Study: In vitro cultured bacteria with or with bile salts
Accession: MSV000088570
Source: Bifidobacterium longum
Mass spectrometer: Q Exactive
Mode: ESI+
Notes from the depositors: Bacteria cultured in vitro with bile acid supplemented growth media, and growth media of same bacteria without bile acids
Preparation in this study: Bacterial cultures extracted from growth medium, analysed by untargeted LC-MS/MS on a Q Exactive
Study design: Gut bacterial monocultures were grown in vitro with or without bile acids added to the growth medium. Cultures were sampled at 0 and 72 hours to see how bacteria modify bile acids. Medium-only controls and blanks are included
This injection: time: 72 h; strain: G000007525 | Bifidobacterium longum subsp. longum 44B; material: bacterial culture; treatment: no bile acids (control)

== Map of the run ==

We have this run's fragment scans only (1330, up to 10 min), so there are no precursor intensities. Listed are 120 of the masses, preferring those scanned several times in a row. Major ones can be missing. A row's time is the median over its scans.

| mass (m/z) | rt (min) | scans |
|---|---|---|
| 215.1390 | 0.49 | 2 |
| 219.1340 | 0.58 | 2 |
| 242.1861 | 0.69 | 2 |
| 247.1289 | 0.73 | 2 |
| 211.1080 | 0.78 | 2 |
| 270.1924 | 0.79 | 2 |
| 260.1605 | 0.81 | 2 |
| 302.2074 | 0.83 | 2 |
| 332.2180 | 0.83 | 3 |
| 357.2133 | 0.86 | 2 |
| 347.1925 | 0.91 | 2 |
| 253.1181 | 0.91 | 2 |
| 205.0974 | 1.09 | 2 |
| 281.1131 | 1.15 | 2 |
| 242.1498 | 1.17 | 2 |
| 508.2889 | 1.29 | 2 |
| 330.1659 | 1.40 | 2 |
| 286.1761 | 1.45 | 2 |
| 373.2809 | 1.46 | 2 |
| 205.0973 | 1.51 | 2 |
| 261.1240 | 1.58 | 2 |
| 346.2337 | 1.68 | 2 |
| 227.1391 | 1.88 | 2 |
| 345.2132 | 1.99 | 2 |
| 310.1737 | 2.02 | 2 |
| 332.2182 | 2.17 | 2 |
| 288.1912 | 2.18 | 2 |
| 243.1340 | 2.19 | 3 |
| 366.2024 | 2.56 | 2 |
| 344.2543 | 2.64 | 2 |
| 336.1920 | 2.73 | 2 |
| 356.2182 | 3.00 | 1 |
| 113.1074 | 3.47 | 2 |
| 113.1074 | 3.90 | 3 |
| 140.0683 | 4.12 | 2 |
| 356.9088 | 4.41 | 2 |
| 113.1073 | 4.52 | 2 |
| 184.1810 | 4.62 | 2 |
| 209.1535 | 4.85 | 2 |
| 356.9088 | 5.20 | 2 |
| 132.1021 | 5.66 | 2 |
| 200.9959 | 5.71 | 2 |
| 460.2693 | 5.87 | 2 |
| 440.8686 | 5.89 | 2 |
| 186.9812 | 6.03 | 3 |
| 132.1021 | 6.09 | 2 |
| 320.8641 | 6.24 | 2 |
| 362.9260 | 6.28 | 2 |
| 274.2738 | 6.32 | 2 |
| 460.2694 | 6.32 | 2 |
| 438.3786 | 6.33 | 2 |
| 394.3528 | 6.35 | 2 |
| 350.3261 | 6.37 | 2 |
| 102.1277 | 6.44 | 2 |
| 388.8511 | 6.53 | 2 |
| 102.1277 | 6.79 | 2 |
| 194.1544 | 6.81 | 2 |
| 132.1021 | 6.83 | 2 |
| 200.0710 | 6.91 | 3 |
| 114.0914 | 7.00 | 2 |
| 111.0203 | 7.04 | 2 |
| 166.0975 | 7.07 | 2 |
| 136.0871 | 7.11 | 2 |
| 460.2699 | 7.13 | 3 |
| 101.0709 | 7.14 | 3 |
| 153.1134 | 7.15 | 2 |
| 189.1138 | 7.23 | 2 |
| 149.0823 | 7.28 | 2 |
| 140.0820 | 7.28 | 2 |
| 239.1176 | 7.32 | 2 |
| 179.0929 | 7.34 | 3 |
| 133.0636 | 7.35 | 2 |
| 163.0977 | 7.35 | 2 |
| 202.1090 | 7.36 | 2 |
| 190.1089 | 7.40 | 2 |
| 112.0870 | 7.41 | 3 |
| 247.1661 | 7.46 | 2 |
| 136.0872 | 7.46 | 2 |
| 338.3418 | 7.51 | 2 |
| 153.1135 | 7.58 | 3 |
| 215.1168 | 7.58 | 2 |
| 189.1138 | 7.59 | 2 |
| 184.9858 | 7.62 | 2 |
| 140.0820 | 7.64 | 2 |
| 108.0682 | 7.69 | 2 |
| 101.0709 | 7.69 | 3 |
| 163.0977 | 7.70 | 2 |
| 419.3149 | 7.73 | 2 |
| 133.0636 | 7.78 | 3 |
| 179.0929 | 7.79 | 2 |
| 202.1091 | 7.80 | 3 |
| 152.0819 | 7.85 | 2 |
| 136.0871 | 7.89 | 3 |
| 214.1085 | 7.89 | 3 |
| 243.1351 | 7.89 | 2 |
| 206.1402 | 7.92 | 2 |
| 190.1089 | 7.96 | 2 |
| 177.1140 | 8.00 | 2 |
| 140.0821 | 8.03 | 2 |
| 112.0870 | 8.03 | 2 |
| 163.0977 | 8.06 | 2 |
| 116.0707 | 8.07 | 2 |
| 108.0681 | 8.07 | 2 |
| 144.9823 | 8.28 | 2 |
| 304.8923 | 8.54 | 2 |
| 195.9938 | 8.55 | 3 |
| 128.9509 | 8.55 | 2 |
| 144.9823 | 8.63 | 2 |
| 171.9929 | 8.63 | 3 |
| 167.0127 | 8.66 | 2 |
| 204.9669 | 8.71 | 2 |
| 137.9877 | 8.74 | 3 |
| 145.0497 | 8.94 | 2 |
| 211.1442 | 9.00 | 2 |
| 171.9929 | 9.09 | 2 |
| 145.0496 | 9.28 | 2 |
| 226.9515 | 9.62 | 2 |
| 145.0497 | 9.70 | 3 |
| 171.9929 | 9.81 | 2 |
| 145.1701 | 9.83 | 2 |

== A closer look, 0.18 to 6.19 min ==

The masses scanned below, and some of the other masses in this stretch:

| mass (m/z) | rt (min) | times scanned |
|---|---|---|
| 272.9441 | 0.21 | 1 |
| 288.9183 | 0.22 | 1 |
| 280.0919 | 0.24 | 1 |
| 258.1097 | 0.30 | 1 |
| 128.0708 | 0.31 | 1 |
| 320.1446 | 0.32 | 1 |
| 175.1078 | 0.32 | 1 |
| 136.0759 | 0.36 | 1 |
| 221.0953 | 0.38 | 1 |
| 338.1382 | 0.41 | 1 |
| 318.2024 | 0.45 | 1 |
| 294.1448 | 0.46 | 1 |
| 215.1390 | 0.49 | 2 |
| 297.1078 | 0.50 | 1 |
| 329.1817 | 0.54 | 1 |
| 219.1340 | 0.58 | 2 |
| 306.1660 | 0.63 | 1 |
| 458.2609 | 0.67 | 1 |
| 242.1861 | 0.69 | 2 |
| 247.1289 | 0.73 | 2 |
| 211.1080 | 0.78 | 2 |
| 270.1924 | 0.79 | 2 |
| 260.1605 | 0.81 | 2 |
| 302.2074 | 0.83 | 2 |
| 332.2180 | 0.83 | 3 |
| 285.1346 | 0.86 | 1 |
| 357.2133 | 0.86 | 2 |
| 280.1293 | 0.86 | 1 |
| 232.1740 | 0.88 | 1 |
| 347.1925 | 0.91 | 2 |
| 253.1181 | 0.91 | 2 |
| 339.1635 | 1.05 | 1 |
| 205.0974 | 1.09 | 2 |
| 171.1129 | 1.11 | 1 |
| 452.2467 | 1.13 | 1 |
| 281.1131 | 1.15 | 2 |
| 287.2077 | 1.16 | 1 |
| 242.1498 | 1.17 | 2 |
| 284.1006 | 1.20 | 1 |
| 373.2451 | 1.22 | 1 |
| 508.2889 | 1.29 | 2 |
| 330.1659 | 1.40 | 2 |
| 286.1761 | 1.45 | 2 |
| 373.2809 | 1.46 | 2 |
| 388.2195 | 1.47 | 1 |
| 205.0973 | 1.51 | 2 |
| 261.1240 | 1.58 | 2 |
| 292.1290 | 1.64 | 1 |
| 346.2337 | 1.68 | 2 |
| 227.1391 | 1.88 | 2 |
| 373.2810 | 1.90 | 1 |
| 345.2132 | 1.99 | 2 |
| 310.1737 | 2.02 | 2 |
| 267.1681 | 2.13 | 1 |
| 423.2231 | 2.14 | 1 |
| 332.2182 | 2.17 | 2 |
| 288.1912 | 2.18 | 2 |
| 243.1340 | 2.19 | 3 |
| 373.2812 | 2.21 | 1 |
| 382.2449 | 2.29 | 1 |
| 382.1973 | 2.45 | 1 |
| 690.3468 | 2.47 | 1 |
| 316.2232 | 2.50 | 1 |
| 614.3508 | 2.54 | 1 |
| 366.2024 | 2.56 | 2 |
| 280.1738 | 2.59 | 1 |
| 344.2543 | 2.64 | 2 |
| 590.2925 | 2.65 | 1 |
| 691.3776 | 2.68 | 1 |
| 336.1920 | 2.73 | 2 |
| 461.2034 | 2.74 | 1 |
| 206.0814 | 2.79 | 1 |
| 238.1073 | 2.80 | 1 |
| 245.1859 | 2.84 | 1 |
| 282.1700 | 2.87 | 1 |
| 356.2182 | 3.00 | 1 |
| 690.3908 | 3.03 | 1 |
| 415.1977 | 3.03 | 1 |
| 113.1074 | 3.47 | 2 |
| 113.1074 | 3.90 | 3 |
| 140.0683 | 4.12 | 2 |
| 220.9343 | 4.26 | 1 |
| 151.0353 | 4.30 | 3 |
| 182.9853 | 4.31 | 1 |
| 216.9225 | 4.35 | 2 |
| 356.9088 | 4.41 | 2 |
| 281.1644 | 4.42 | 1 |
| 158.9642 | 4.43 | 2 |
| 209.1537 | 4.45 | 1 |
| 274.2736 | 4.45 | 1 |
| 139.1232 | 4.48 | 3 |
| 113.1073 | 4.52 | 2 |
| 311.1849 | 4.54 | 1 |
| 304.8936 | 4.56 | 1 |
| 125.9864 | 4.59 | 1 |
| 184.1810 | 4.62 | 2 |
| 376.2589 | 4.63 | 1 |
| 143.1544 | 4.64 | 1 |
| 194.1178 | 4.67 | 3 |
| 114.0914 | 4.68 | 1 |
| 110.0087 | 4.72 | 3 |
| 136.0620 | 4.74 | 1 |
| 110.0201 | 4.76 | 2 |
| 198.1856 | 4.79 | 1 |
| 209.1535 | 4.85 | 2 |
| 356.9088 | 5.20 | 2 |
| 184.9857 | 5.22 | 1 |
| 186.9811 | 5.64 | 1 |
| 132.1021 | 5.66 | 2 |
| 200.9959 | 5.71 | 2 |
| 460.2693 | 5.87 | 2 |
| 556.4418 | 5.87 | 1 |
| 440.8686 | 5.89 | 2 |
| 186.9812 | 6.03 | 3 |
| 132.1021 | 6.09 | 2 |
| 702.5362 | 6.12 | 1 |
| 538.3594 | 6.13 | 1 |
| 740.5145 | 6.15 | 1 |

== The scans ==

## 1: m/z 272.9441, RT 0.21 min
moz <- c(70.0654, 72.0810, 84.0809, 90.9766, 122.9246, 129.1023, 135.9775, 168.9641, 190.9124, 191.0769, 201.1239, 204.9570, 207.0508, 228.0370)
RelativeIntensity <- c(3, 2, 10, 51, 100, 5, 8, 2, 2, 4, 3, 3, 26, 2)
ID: Reads as inorganic or metal-containing ion.

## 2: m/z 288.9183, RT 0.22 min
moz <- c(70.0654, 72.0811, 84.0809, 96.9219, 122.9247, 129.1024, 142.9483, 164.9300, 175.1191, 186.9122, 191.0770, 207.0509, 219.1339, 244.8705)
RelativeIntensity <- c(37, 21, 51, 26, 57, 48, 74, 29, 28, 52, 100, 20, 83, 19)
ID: By mass alone: 84.0809 C5H10N+, 72.0811 C4H10N+, 70.0654 C4H8N+. Commonly read as 84.0809 (lysine or pipecolate immonium), 70.0654 (proline immonium), though other structures fit. No formula scored well. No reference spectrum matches.

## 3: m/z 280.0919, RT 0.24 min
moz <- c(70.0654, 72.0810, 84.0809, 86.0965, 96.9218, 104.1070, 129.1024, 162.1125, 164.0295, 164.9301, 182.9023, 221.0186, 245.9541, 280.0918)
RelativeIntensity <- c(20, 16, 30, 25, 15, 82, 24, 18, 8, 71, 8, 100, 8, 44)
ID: [M+Na]+ of C8H20NO6P; best candidate, uncertain: Glycero-3-phosphocholine, C[N+](C)(C)CCOP(=O)([O-])OCC(O)CO. This scan alone may not settle the call.
Structure candidates for C8H20NO6P [M+Na]+, most likely first:
  52% Glycero-3-phosphocholine, C[N+](C)(C)CCOP(=O)([O-])OCC(O)CO
  13% beta-glycerylphosphocholine, C[N+](C)(C)CCOP(=O)([O-])OC(CO)CO
  35% not listed
Peaks:
  280.0918 precursor
  221.0186 C5H11NaO6P+ (loss of C3H9N)
  162.1125 C7H16NO3+ (loss of CH4NaO3P)
  104.1070 C5H14NO+ (loss of C3H6NaO5P)
  86.0965 C5H12N+ (loss of C3H8NaO6P)
  84.0809 C5H10N+
  72.0810 C4H10N+
  70.0654 C4H8N+

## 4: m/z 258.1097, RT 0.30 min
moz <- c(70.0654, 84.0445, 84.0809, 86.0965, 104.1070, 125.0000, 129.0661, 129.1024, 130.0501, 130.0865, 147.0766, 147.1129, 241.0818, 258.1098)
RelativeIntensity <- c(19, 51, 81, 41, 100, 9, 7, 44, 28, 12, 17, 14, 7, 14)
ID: Appears at about the same time as scan 3, and together they fit one molecule, C8H20NO6P, as [M+Na]+ there and [M+H]+ here. The ion is then C8H21NO6P+.
Peaks:
  258.1098 precursor
  130.0865 C6H12NO2+
  130.0501 C5H8NO3+
  125.0000 C2H6O4P+ (loss of C6H15NO2)
  104.1070 C5H14NO+ (loss of C3H7O5P)
  86.0965 C5H12N+ (loss of C3H9O6P)
  84.0809 C5H10N+
  84.0445 C4H6NO+
  70.0654 C4H8N+

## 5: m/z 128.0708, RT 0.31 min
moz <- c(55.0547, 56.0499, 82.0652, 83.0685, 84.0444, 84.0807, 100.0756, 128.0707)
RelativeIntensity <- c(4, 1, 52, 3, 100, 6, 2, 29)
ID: Composition C6H10NO2+; not identified further.
Peaks:
  128.0707 precursor
  84.0807 C5H10N+ (loss of CO2)
  84.0444 C4H6NO+ (loss of C2H4O)
  82.0652 C5H8N+ (loss of CH2O2)

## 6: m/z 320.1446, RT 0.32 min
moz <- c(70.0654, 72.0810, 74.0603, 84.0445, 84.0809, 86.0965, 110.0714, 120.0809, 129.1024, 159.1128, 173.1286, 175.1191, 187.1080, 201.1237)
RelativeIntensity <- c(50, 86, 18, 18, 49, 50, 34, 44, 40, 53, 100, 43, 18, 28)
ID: Ion formula probably C12H22N3O7+. Another ion of the same compound would help confirm this.
Peaks:
  201.1237 C9H17N2O3+ (loss of C3H5NO4)
  187.1080 C8H15N2O3+ (loss of C4H7NO4)
  173.1286 C8H17N2O2+ (loss of C4H5NO5)
  159.1128 C7H15N2O2+ (loss of C5H7NO5)
  129.1024 C6H13N2O+ (loss of C6H9NO6)
  120.0809 C8H10N+
  110.0714 C5H8N3+
  86.0965 C5H12N+
  84.0809 C5H10N+
  84.0445 C4H6NO+
  74.0603 C3H8NO+
  72.0810 C4H10N+
  70.0654 C4H8N+

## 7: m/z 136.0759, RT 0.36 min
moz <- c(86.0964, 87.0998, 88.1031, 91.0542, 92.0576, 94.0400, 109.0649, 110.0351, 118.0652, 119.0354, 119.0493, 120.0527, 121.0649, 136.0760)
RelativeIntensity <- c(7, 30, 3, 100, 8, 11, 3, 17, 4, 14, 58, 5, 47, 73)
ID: Composition C8H10NO+; not identified further. Possibly formed in the source.
Peaks:
  136.0760 precursor
  119.0493 C8H7O+ (loss of NH3)
  91.0542 C7H7+ (loss of CH3NO)

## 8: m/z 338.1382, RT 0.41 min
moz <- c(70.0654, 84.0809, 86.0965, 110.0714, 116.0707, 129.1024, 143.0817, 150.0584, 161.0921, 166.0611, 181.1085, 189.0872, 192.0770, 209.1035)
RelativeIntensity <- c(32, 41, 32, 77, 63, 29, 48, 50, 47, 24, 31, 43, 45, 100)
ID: Composition C12H24N3O6S+; not identified further. Class: Carboxylic acids and derivatives.
Peaks:
  192.0770 C9H10N3O2+
  189.0872 C7H13N2O4+ (loss of C5H11NO2S)
  166.0611 C7H8N3O2+
  161.0921 C6H13N2O3+ (loss of C6H11NO3S)
  150.0584 C5H12NO2S+ (loss of C7H12N2O4)
  143.0817 C6H11N2O2+ (loss of C6H13NO4S)
  129.1024 C6H13N2O+
  116.0707 C5H10NO2+
  110.0714 C5H8N3+
  86.0965 C5H12N+
  84.0809 C5H10N+
  70.0654 C4H8N+

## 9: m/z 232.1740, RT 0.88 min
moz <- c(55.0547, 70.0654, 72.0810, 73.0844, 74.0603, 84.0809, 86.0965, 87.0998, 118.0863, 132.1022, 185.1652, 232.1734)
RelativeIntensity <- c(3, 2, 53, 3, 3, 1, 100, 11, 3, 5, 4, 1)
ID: [M+H]+ of C11H22N2O3; a weak lead is H-Ile-Val-OH, CCC(C)C(N)C(=O)NC(C(=O)O)C(C)C or something close to it. Class: Carboxylic acids and derivatives. What was isolated is the M+1 isotope of that ion.

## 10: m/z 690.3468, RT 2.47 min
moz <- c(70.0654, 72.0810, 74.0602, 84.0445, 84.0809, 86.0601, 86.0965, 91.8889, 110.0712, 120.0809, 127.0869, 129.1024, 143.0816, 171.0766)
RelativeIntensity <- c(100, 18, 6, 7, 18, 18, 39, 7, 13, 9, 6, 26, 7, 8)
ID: By mass alone: 171.0766 C7H11N2O3+, 143.0816 C6H11N2O2+, 129.1024 C6H13N2O+, 127.0869 C6H11N2O+, 120.0809 C8H10N+, 110.0712 C5H8N3+, 86.0965 C5H12N+, 86.0601 C4H8NO+, 84.0809 C5H10N+, 84.0445 C4H6NO+, 74.0602 C3H8NO+, 72.0810 C4H10N+, 70.0654 C4H8N+. Commonly read as 86.0965 (leucine or isoleucine immonium), 84.0809 (lysine or pipecolate immonium), 70.0654 (proline immonium), though other structures fit. No formula scored well. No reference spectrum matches.

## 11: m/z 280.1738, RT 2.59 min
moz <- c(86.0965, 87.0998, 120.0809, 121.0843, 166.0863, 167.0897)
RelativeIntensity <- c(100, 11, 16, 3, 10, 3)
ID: Ion formula probably C15H23N2O3+. What was isolated is the M+1 isotope of that ion.

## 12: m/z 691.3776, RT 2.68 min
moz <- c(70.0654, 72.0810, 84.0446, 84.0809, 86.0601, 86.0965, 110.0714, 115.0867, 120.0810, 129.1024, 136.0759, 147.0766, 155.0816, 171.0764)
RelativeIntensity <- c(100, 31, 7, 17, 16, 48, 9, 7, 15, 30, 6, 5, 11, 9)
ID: Ion formula probably C32H51N8O9+.
Peaks:
  171.0764 C7H11N2O3+
  155.0816 C7H11N2O2+
  147.0766 C5H11N2O3+
  136.0759 C8H10NO+
  129.1024 C6H13N2O+
  120.0810 C8H10N+
  115.0867 C5H11N2O+
  110.0714 C5H8N3+
  86.0965 C5H12N+
  86.0601 C4H8NO+
  84.0809 C5H10N+
  84.0446 C4H6NO+
  72.0810 C4H10N+
  70.0654 C4H8N+

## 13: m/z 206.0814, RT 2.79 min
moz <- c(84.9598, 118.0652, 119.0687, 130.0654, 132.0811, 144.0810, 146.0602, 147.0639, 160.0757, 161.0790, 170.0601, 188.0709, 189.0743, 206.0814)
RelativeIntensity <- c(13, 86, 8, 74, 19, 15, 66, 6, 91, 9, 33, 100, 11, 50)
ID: Neutral formula C11H11NO3 ([M+H]+); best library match Indolelactic acid, SMILES c12ccccc1[nH]cc2CC(O)C(=O)O. Belongs to Organoheterocyclic compounds / Indoles and derivatives.
Peaks:
  206.0814 precursor
  188.0709 C11H10NO2+ (loss of H2O)
  170.0601 C11H8NO+ (loss of 2 H2O)
  160.0757 C10H10NO+ (loss of CH2O2)
  146.0602 C9H8NO+ (loss of C2H4O2)
  144.0810 C10H10N+ (loss of CH2O3)
  132.0811 C9H10N+ (loss of C2H2O3)
  130.0654 C9H8N+ indolylmethyl (quinolinium)
  118.0652 C8H8N+ (loss of C3H4O3)

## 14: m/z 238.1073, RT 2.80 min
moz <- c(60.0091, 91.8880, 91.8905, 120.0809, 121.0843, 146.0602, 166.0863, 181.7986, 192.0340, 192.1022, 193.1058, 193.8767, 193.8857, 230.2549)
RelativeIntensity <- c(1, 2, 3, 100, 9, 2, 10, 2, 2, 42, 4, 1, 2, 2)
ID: [M+H]+ of C12H15NO4; best candidate, uncertain: N-lactoyl-phenylalanine, CC(O)C(=O)NC(Cc1ccccc1)C(=O)O. Class: Carboxylic acids and derivatives.
Structure candidates for C12H15NO4 [M+H]+, most likely first:
  59% N-lactoyl-phenylalanine, CC(O)C(=O)NC(Cc1ccccc1)C(=O)O
  7% 3-hydroxypropionyl phenylalanine, O=C(CCO)NC(Cc1ccccc1)C(=O)O
  34% not listed
Peaks:
  192.1022 C11H14NO2+ (loss of CH2O2)
  166.0863 C9H12NO2+ (loss of C3H4O2)
  120.0809 C8H10N+ (loss of C4H6O4)

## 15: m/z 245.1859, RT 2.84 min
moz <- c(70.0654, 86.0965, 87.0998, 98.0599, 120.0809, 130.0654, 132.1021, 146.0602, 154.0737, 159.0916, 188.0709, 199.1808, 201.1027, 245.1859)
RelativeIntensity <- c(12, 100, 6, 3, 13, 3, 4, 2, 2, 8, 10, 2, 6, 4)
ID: C12H25N2O3+; most likely C12H24N2O3 as [M+H]+. No structure assigned. Class: Carboxylic acids and derivatives.
Structure candidates for C12H24N2O3 [M+H]+, most likely first:
  8% Isoleucylisoleucine, CCC(C)C(N)C(=O)NC(C(=O)O)C(C)CC
  6% H-Leu-Ile-OH, CCC(C)C(NC(=O)C(N)CC(C)C)C(=O)O
  5% Leucylleucine, CC(C)CC(N)C(=O)NC(CC(C)C)C(=O)O
  4% H-Ile-Leu-OH, CCC(C)C(N)C(=O)NC(CC(C)C)C(=O)O
  77% not listed
Peaks:
  245.1859 precursor
  132.1021 C6H14NO2+ (loss of C6H11NO)
  120.0809 C8H10N+
  86.0965 C5H12N+ (loss of C7H13NO3)
  70.0654 C4H8N+ (loss of C8H17NO3)

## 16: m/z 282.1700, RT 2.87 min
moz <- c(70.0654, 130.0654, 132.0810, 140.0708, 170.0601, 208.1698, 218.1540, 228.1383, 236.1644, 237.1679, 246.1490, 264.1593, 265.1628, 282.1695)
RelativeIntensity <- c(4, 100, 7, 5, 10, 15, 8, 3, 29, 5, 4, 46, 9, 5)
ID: C15H24NO4+; most likely C15H23NO4 as [M+H]+. No structure assigned.
Structure candidates for C15H23NO4 [M+H]+, most likely first:
  48% Cycloheximide, CC1CC(C)C(=O)C(C(O)CC2CC(=O)NC(=O)C2)C1
  23% Myxofacycline C, CC(C)CCCCC(=O)c1cc(CCCC(=O)O)no1
  8% CCC1C(=O)NC(C=O)(C(O)C2C=CCCC2)C1(C)O
  5% CC=CCCCCC(O)C12NC(=O)C(C)C1(C)OC2=O
  16% not listed
Peaks:
  282.1695 precursor
  264.1593 C15H22NO3+ (loss of H2O)
  246.1490 C15H20NO2+ (loss of 2 H2O)
  236.1644 C14H22NO2+ (loss of CH2O2)
  218.1540 C14H20NO+ (loss of CH2O2 + H2O)
  208.1698 C13H22NO+ (loss of C2H2O3)
  140.0708 C7H10NO2+ (loss of C8H14O2)
  132.0810 C9H10N+ (loss of C6H14O4)
  130.0654 C9H8N+

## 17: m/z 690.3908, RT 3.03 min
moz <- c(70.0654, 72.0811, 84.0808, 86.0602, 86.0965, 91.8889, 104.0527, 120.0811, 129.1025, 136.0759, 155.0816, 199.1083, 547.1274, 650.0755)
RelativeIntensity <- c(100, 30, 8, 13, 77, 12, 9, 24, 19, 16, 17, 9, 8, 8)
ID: By mass alone: 155.0816 C7H11N2O2+, 136.0759 C8H10NO+, 129.1025 C6H13N2O+, 120.0811 C8H10N+, 86.0965 C5H12N+, 86.0602 C4H8NO+, 84.0808 C5H10N+, 72.0811 C4H10N+, 70.0654 C4H8N+. Commonly read as 136.0759 (tyrosine immonium), 120.0811 (phenylalanine immonium), 86.0965 (leucine or isoleucine immonium), though other structures fit. Candidate ion formulas, none certain: C43H52N3O5+, score 0.09. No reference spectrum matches.

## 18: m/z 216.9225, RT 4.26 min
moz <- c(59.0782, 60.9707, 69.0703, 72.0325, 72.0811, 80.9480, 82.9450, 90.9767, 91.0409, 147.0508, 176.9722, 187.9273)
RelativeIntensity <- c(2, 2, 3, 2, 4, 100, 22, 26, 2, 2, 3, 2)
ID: Likely salt cluster ion: C2O2ClF3Na3+.

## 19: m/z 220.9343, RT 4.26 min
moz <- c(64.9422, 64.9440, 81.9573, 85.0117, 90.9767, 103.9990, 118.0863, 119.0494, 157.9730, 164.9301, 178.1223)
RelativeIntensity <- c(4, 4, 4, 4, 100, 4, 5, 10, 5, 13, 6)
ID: Reads as inorganic or metal-containing ion.

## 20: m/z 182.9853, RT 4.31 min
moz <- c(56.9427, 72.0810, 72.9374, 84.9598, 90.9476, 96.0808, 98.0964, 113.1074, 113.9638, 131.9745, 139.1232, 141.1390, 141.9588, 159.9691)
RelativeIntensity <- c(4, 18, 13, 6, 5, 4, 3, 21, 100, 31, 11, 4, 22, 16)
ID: Reads as inorganic or metal-containing ion.

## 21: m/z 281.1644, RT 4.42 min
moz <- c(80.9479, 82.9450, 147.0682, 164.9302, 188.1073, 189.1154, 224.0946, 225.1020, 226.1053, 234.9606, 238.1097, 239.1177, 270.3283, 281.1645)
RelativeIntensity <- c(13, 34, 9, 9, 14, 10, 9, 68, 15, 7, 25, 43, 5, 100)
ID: Ion formula probably C18H21N2O+.
Peaks:
  281.1645 precursor
  239.1177 C15H15N2O+ (loss of C3H6)
  238.1097 C15H14N2O+•
  225.1020 C14H13N2O+ (loss of C4H8)
  224.0946 C14H12N2O+•
  189.1154 C12H15NO+•
  188.1073 C12H14NO+ (loss of C6H7N)
  147.0682 C9H9NO+•

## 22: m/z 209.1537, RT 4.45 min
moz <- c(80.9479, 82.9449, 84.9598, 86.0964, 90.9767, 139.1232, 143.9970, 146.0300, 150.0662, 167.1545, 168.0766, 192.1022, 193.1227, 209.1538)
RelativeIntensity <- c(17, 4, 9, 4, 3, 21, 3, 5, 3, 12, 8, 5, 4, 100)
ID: By mass alone: 167.1545 C10H19N2+, 139.1232 C8H15N2+, 86.0964 C5H12N+. Commonly read as 86.0964 (leucine or isoleucine immonium), though other structures fit. No formula scored well. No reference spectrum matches.

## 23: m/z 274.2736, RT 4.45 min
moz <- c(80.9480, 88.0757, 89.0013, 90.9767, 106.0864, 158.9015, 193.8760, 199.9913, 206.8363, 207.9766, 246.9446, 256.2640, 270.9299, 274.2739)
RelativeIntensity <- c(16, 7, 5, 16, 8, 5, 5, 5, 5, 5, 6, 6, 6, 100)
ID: Composition C16H36NO2+; not identified further. This scan alone may not settle the call.

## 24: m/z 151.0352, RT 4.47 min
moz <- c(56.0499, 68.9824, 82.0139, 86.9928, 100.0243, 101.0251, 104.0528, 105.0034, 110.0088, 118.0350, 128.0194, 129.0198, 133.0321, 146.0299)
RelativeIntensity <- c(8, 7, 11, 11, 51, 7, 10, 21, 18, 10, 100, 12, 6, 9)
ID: Likely magnesium adduct ion: MgC5H7N2O2+.

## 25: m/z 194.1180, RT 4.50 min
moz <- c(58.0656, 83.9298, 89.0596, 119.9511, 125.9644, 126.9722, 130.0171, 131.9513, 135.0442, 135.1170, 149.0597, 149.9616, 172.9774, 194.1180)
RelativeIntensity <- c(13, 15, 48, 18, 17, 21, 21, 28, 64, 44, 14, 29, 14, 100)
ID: Ion formula probably C11H16NO2+. This scan alone may not settle the call.

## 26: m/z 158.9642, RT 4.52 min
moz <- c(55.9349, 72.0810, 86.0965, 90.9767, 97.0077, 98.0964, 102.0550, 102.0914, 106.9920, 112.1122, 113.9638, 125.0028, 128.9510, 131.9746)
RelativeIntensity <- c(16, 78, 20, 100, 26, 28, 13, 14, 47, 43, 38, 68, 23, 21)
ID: No formula scored well. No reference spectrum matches.

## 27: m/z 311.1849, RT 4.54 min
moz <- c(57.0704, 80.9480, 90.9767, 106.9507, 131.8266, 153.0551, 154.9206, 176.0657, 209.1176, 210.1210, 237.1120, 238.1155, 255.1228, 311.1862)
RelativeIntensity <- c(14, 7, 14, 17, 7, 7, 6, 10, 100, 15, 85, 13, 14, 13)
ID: Ion formula probably C17H27O5+. This scan alone may not settle the call.
Peaks:
  311.1862 precursor
  255.1228 C13H19O5+ (loss of C4H8)
  237.1120 C13H17O4+ (loss of C4H10O)
  209.1176 C12H17O3+ (loss of C5H10O2)
  153.0551 C8H9O3+ (loss of C9H18O2)
  57.0704 C4H9+

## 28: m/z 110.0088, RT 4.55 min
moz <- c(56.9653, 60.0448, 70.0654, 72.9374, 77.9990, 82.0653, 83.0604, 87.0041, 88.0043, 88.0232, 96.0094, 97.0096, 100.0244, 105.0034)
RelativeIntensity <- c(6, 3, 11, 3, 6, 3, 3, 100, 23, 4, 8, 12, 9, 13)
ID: Likely magnesium adduct ion: MgC3H4NO2+.

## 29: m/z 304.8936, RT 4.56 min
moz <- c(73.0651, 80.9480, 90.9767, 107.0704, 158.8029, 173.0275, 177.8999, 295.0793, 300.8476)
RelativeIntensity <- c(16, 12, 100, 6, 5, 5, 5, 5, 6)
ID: Reads as inorganic or metal-containing ion. This scan alone may not settle the call.

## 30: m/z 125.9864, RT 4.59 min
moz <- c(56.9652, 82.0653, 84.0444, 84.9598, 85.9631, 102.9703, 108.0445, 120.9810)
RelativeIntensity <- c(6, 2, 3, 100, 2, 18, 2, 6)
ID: Likely calcium adduct ion: CaC3H4NO2+.

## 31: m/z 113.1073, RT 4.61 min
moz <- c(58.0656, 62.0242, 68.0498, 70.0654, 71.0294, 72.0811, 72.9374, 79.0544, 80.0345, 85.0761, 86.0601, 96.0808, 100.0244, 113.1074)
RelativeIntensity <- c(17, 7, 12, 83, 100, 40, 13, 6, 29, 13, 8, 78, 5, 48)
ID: Composition C6H13N2+; not identified further.
Peaks:
  113.1074 precursor
  96.0808 C6H10N+ (loss of NH3)
  85.0761 C4H9N2+ (loss of C2H4)
  72.0811 C4H10N+ (loss of C2H3N)
  70.0654 C4H8N+ (loss of C2H5N)
  68.0498 C4H6N+ (loss of C2H7N)
  58.0656 C3H8N+ (loss of C3H5N)

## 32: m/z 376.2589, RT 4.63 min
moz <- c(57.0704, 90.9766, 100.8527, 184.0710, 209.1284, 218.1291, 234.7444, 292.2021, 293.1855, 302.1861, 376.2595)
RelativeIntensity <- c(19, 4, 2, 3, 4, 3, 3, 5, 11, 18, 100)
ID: Likely CC(C)(C)C(=O)Nc1cc(NC(=O)C(C)(C)C)cc(NC(=O)C(C)(C)C)c1 (C21H33N3O3, [M+H]+).
Structure candidates for C21H33N3O3 [M+H]+, most likely first:
  73% CC(C)(C)C(=O)Nc1cc(NC(=O)C(C)(C)C)cc(NC(=O)C(C)(C)C)c1
  27% not listed
Peaks:
  376.2595 precursor
  302.1861 C17H24N3O2+ (loss of C4H10O)
  293.1855 C16H25N2O3+ (loss of C5H9N)
  292.2021 C16H26N3O2+ (loss of C5H8O)
  218.1291 C12H16N3O+ (loss of C9H18O2)
  209.1284 C11H17N2O2+ (loss of C10H17NO)
  184.0710 C7H10N3O3+ (loss of C14H24)
  57.0704 C4H9+

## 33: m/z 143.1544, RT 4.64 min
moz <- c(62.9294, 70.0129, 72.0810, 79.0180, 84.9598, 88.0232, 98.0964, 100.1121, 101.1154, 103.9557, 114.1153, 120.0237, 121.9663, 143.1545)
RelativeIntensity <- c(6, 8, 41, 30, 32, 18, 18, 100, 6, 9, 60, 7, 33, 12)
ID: C8H19N2+; most likely C8H18N2 as [M+H]+. No structure assigned.
Peaks:
  143.1545 precursor
  100.1121 C6H14N+ (loss of C2H5N)
  98.0964 C6H12N+ (loss of C2H7N)
  72.0810 C4H10N+ (loss of C4H9N)

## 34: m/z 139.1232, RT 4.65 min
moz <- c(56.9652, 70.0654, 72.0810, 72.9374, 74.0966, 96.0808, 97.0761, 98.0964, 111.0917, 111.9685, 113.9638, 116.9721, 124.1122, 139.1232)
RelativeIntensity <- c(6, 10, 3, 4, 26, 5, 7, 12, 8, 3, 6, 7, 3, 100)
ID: Ion formula probably C8H15N2+. This scan alone may not settle the call.
Peaks:
  139.1232 precursor
  111.0917 C6H11N2+ (loss of C2H4)
  98.0964 C6H12N+ (loss of C2H3N)
  97.0761 C5H9N2+ (loss of C3H6)
  96.0808 C6H10N+ (loss of C2H5N)
  74.0966 C4H12N+ (loss of C4H3N)
  72.0810 C4H10N+ (loss of C4H5N)
  70.0654 C4H8N+ (loss of C4H7N)

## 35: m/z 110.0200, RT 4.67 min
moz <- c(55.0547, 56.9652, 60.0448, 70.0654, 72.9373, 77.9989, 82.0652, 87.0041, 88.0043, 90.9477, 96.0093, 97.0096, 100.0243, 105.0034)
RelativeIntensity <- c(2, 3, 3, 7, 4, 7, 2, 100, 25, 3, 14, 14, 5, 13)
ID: Reads as inorganic or metal-containing ion.

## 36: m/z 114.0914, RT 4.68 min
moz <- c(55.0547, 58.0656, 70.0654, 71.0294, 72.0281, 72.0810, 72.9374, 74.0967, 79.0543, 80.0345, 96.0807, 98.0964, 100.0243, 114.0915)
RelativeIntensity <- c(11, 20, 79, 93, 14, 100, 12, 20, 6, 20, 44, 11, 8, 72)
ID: C6H12NO+; most likely C6H11NO as [M+H]+. No structure assigned.
Structure candidates for C6H11NO [M+H]+, most likely first:
  8% 3-iminohexan-2-one, CCCC(=N)C(C)=O
  5% 2-Acetylpyrrolidine, CC(=O)C1CCCN1
  3% 5-iminohexan-2-one, CC(=N)CCC(C)=O
  84% not listed
Peaks:
  114.0915 precursor
  96.0807 C6H10N+ (loss of H2O)
  79.0543 C6H7+ (loss of H2O + NH3)
  72.0810 C4H10N+ (loss of C2H2O)
  70.0654 C4H8N+ (loss of C2H4O)
  58.0656 C3H8N+ (loss of C3H4O)
  55.0547 C4H7+ (loss of C2H5NO)

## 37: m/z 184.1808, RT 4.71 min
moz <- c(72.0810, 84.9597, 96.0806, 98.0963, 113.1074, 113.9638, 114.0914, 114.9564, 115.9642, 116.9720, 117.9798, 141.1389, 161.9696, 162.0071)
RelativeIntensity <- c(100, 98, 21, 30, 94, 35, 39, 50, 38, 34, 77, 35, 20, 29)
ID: Ion formula probably C10H22N3+. Another ion of the same compound would help confirm this. Some main peaks are unassigned, so the spectrum may be mixed.

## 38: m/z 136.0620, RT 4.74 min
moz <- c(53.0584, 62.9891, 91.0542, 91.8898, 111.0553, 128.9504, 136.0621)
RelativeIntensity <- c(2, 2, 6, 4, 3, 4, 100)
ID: Ion formula probably C5H6N5+. This scan alone may not settle the call.

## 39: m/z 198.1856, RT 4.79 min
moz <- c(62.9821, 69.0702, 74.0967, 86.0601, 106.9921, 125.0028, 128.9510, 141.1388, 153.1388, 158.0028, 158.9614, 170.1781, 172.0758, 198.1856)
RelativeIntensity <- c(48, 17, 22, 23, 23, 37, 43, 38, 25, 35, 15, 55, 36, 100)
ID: Ion formula probably C12H24NO+. The call may need more than this one scan. Some main peaks are unassigned, so the spectrum may be mixed.

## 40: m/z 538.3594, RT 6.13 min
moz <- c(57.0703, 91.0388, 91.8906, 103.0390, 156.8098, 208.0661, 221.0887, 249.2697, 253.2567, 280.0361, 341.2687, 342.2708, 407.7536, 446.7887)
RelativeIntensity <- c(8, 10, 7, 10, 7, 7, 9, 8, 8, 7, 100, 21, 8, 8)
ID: By mass alone: 103.0390 C4H7O3+, 91.0388 C3H7O3+, 57.0703 C4H9+. No formula scored well. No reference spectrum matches.

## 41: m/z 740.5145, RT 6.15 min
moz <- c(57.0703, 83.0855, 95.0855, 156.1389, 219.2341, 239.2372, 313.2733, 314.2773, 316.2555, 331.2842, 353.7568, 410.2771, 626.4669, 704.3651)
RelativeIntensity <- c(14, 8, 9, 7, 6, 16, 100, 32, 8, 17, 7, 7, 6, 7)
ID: By mass alone: 156.1389 C9H18NO+, 95.0855 C7H11+, 83.0855 C6H11+, 57.0703 C4H9+. No formula scored well. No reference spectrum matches.

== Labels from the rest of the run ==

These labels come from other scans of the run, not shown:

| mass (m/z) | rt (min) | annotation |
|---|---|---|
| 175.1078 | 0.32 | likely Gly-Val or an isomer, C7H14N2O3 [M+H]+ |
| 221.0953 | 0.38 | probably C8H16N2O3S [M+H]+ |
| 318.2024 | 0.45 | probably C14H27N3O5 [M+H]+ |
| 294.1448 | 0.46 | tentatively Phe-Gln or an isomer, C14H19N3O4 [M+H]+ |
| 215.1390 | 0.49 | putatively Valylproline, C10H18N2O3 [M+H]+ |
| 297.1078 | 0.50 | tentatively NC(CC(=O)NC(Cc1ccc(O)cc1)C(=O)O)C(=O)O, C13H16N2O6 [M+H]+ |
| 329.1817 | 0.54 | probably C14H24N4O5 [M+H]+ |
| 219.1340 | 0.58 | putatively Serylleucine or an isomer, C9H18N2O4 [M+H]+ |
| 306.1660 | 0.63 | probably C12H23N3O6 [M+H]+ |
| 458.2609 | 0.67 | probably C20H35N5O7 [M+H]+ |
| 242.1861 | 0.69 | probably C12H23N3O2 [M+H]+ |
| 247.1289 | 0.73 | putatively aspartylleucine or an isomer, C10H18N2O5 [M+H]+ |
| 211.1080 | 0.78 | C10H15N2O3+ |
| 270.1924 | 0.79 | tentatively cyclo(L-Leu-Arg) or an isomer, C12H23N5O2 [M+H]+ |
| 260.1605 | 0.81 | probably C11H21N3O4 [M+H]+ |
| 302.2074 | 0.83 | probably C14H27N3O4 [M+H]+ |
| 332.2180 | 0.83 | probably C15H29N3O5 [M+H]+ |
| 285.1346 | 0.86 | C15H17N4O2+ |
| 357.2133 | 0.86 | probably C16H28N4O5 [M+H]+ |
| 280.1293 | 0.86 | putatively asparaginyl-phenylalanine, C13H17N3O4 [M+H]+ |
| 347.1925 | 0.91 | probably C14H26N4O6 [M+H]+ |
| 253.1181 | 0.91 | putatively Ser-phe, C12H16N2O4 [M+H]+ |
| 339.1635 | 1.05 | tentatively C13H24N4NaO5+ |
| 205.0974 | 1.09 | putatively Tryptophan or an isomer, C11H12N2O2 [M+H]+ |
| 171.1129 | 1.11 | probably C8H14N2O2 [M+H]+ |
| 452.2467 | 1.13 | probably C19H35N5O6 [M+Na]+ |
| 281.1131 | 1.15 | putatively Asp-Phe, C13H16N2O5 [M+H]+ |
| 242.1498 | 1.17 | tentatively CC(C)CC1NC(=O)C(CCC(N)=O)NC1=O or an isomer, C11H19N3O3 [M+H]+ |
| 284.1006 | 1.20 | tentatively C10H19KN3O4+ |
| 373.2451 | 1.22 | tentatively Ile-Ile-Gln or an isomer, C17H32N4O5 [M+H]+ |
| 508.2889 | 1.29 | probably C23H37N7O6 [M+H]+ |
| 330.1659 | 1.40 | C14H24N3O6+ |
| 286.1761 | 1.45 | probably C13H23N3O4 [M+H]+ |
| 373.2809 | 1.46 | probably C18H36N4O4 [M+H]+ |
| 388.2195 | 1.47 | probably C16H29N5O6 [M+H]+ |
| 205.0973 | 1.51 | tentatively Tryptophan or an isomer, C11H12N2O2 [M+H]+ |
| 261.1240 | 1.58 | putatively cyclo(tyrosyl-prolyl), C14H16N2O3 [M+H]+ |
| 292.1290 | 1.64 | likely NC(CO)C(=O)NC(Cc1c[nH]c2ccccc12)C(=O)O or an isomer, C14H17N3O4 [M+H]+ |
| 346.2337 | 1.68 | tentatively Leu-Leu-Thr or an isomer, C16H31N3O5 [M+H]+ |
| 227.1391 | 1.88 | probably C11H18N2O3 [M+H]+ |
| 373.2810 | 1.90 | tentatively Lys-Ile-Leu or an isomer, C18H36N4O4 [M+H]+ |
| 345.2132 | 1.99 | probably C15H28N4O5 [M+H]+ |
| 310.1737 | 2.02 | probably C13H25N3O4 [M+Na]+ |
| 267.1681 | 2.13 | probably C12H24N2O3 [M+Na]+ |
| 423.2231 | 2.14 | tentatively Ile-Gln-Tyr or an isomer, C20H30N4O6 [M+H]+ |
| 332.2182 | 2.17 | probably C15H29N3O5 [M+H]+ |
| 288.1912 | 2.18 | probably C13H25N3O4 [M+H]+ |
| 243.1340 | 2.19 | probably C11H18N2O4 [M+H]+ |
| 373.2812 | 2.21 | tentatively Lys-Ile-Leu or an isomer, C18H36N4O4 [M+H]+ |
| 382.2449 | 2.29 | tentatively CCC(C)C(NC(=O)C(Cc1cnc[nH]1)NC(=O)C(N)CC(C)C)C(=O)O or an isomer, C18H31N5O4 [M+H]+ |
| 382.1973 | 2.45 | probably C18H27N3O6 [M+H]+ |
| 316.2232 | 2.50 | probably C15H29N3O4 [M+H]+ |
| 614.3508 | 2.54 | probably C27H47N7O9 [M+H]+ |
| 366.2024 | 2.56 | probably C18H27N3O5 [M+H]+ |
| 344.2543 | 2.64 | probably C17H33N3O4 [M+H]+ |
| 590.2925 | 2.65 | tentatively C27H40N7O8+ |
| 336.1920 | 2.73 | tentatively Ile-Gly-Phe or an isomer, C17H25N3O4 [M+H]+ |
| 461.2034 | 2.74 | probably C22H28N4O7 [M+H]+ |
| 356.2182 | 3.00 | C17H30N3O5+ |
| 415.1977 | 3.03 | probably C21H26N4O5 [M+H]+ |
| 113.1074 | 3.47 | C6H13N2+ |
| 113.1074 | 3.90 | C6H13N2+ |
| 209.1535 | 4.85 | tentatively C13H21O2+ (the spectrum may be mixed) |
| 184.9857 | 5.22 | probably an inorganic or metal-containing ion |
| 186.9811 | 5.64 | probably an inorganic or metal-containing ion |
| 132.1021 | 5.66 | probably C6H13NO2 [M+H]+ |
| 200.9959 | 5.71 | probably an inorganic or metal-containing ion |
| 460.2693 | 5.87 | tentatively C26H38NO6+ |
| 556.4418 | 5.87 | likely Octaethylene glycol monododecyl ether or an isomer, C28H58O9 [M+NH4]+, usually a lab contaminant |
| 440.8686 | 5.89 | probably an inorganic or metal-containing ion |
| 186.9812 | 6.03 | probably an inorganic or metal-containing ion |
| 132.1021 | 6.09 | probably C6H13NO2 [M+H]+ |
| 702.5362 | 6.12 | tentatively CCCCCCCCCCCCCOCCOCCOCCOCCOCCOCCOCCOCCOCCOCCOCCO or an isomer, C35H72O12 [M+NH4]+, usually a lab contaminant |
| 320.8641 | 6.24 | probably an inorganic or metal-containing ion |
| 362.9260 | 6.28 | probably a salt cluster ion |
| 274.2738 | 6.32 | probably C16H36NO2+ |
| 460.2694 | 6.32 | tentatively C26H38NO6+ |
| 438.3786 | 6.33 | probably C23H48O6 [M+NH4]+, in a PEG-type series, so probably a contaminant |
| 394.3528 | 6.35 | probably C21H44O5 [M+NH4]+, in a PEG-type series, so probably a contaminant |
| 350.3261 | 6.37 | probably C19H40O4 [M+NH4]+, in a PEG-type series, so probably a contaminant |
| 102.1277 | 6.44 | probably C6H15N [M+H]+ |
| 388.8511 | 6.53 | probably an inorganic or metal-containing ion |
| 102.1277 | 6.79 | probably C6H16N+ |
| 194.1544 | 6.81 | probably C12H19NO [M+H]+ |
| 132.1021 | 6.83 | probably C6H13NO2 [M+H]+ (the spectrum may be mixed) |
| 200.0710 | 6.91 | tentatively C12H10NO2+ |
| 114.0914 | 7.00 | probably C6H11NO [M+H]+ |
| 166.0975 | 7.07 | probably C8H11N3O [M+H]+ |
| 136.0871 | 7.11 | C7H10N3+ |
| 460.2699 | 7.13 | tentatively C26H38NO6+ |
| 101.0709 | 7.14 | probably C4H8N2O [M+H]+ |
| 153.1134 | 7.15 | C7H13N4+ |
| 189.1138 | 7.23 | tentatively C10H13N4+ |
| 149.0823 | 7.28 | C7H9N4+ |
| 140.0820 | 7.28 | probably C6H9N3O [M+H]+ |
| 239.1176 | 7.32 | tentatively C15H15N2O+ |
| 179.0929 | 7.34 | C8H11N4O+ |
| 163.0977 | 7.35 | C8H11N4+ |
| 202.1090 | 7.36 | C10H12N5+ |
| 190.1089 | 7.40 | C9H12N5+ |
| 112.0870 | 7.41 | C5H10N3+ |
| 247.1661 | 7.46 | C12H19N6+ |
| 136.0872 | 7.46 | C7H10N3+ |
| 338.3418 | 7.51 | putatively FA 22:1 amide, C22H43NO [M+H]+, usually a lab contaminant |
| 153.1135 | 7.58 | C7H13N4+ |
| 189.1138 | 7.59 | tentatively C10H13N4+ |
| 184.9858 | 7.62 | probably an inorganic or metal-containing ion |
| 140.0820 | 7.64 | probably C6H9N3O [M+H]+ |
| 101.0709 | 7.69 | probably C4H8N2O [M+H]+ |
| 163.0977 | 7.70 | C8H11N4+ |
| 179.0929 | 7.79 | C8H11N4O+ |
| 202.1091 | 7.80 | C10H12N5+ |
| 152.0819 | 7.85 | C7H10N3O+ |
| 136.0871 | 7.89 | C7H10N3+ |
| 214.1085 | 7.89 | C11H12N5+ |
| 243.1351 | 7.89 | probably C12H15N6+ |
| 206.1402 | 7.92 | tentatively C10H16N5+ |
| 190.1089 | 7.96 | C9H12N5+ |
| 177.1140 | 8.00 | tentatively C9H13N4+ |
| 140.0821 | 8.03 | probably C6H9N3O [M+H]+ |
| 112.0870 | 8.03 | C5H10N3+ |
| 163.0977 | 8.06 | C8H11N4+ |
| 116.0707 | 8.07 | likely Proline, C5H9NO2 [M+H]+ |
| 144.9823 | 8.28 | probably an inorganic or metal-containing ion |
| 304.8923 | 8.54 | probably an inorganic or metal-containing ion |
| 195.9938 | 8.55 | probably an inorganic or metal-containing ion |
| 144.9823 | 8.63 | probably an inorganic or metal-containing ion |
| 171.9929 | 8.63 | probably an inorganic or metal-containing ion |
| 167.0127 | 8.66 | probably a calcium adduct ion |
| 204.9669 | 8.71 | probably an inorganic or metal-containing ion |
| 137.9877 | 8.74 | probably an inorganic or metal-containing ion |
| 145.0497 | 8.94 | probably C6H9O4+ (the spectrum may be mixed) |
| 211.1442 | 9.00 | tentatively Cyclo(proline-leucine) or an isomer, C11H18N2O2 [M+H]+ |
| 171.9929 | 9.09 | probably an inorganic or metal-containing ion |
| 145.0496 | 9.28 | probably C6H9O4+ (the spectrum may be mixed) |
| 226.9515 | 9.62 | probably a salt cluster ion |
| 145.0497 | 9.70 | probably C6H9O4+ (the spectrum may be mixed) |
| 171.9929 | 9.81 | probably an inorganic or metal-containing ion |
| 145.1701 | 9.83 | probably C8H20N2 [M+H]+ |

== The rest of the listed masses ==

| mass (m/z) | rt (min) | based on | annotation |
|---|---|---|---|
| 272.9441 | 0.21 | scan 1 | probably an inorganic or metal-containing ion |
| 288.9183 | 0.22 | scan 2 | not assigned |
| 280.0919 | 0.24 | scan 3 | tentatively Glycero-3-phosphocholine, C8H20NO6P [M+Na]+ |
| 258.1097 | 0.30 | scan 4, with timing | probably [M+H]+ of the molecule that gives 280.0919 (tentatively Glycero-3-phosphocholine) |
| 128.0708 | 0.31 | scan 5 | C6H10NO2+ |
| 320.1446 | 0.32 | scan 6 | tentatively C12H22N3O7+ |
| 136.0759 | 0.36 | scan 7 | C8H10NO+ |
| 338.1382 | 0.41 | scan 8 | C12H24N3O6S+ |
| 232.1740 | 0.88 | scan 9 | perhaps an isotope peak of C11H23N2O3+ |
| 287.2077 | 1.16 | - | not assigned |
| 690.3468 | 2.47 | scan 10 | not assigned |
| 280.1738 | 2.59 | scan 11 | perhaps an isotope peak of C15H23N2O3+ |
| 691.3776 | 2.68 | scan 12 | tentatively C32H51N8O9+ |
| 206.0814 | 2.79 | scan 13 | putatively Indolelactic acid, C11H11NO3 [M+H]+ |
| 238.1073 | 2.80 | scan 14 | tentatively N-lactoyl-phenylalanine, C12H15NO4 [M+H]+ |
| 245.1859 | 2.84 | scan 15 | probably C12H24N2O3 [M+H]+ |
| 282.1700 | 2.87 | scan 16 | probably C15H23NO4 [M+H]+ |
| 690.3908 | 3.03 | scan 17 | not assigned |
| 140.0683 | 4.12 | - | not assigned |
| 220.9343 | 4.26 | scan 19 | probably an inorganic or metal-containing ion |
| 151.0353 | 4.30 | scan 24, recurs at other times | probably a magnesium adduct ion (perhaps background, or a peak's tail) |
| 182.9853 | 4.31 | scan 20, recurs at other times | probably an inorganic or metal-containing ion (perhaps background, or a peak's tail) |
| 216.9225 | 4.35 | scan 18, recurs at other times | probably a salt cluster ion (perhaps background, or a peak's tail) |
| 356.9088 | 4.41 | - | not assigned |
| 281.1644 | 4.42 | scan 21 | tentatively C18H21N2O+ |
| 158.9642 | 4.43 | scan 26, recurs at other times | not assigned (perhaps background, or a peak's tail) |
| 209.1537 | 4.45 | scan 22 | not assigned |
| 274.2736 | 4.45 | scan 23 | probably C16H36NO2+ |
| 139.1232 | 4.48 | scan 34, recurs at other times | tentatively C8H15N2+ (perhaps background, or a peak's tail) |
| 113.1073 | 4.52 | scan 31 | C6H13N2+ |
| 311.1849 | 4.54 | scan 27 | tentatively C17H27O5+ |
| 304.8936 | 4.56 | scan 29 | probably an inorganic or metal-containing ion |
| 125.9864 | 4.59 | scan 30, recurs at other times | probably a calcium adduct ion (perhaps background, or a peak's tail) |
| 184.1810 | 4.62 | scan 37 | tentatively C10H22N3+ (the spectrum may be mixed) |
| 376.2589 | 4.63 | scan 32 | likely CC(C)(C)C(=O)Nc1cc(NC(=O)C(C)(C)C)cc(NC(=O)C(C)(C)C)c1, C21H33N3O3 [M+H]+, usually a lab contaminant |
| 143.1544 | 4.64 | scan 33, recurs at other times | probably C8H18N2 [M+H]+ (perhaps background, or a peak's tail) |
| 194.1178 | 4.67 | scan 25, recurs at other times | tentatively C11H16NO2+ (perhaps background, or a peak's tail) |
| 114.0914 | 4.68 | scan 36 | probably C6H11NO [M+H]+ |
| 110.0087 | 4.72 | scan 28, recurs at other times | probably a magnesium adduct ion (perhaps background, or a peak's tail) |
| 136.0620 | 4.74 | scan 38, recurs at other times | tentatively C5H6N5+ (perhaps background, or a peak's tail) |
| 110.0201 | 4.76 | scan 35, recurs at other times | probably an inorganic or metal-containing ion (perhaps background, or a peak's tail) |
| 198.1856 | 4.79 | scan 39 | tentatively C12H24NO+ (the spectrum may be mixed) |
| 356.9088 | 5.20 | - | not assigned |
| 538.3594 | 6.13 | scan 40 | not assigned |
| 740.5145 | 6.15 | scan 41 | not assigned |
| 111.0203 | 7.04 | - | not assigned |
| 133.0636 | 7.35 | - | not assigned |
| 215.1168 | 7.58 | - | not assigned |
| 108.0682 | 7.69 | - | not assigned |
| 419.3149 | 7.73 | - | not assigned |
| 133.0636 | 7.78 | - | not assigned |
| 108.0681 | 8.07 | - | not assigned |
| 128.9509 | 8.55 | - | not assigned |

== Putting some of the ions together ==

- At 0.24 min, 2 masses probably come from one molecule, tentatively Glycero-3-phosphocholine (C8H20NO6P): 280.0919 [M+Na]+ and 258.1097 [M+H]+.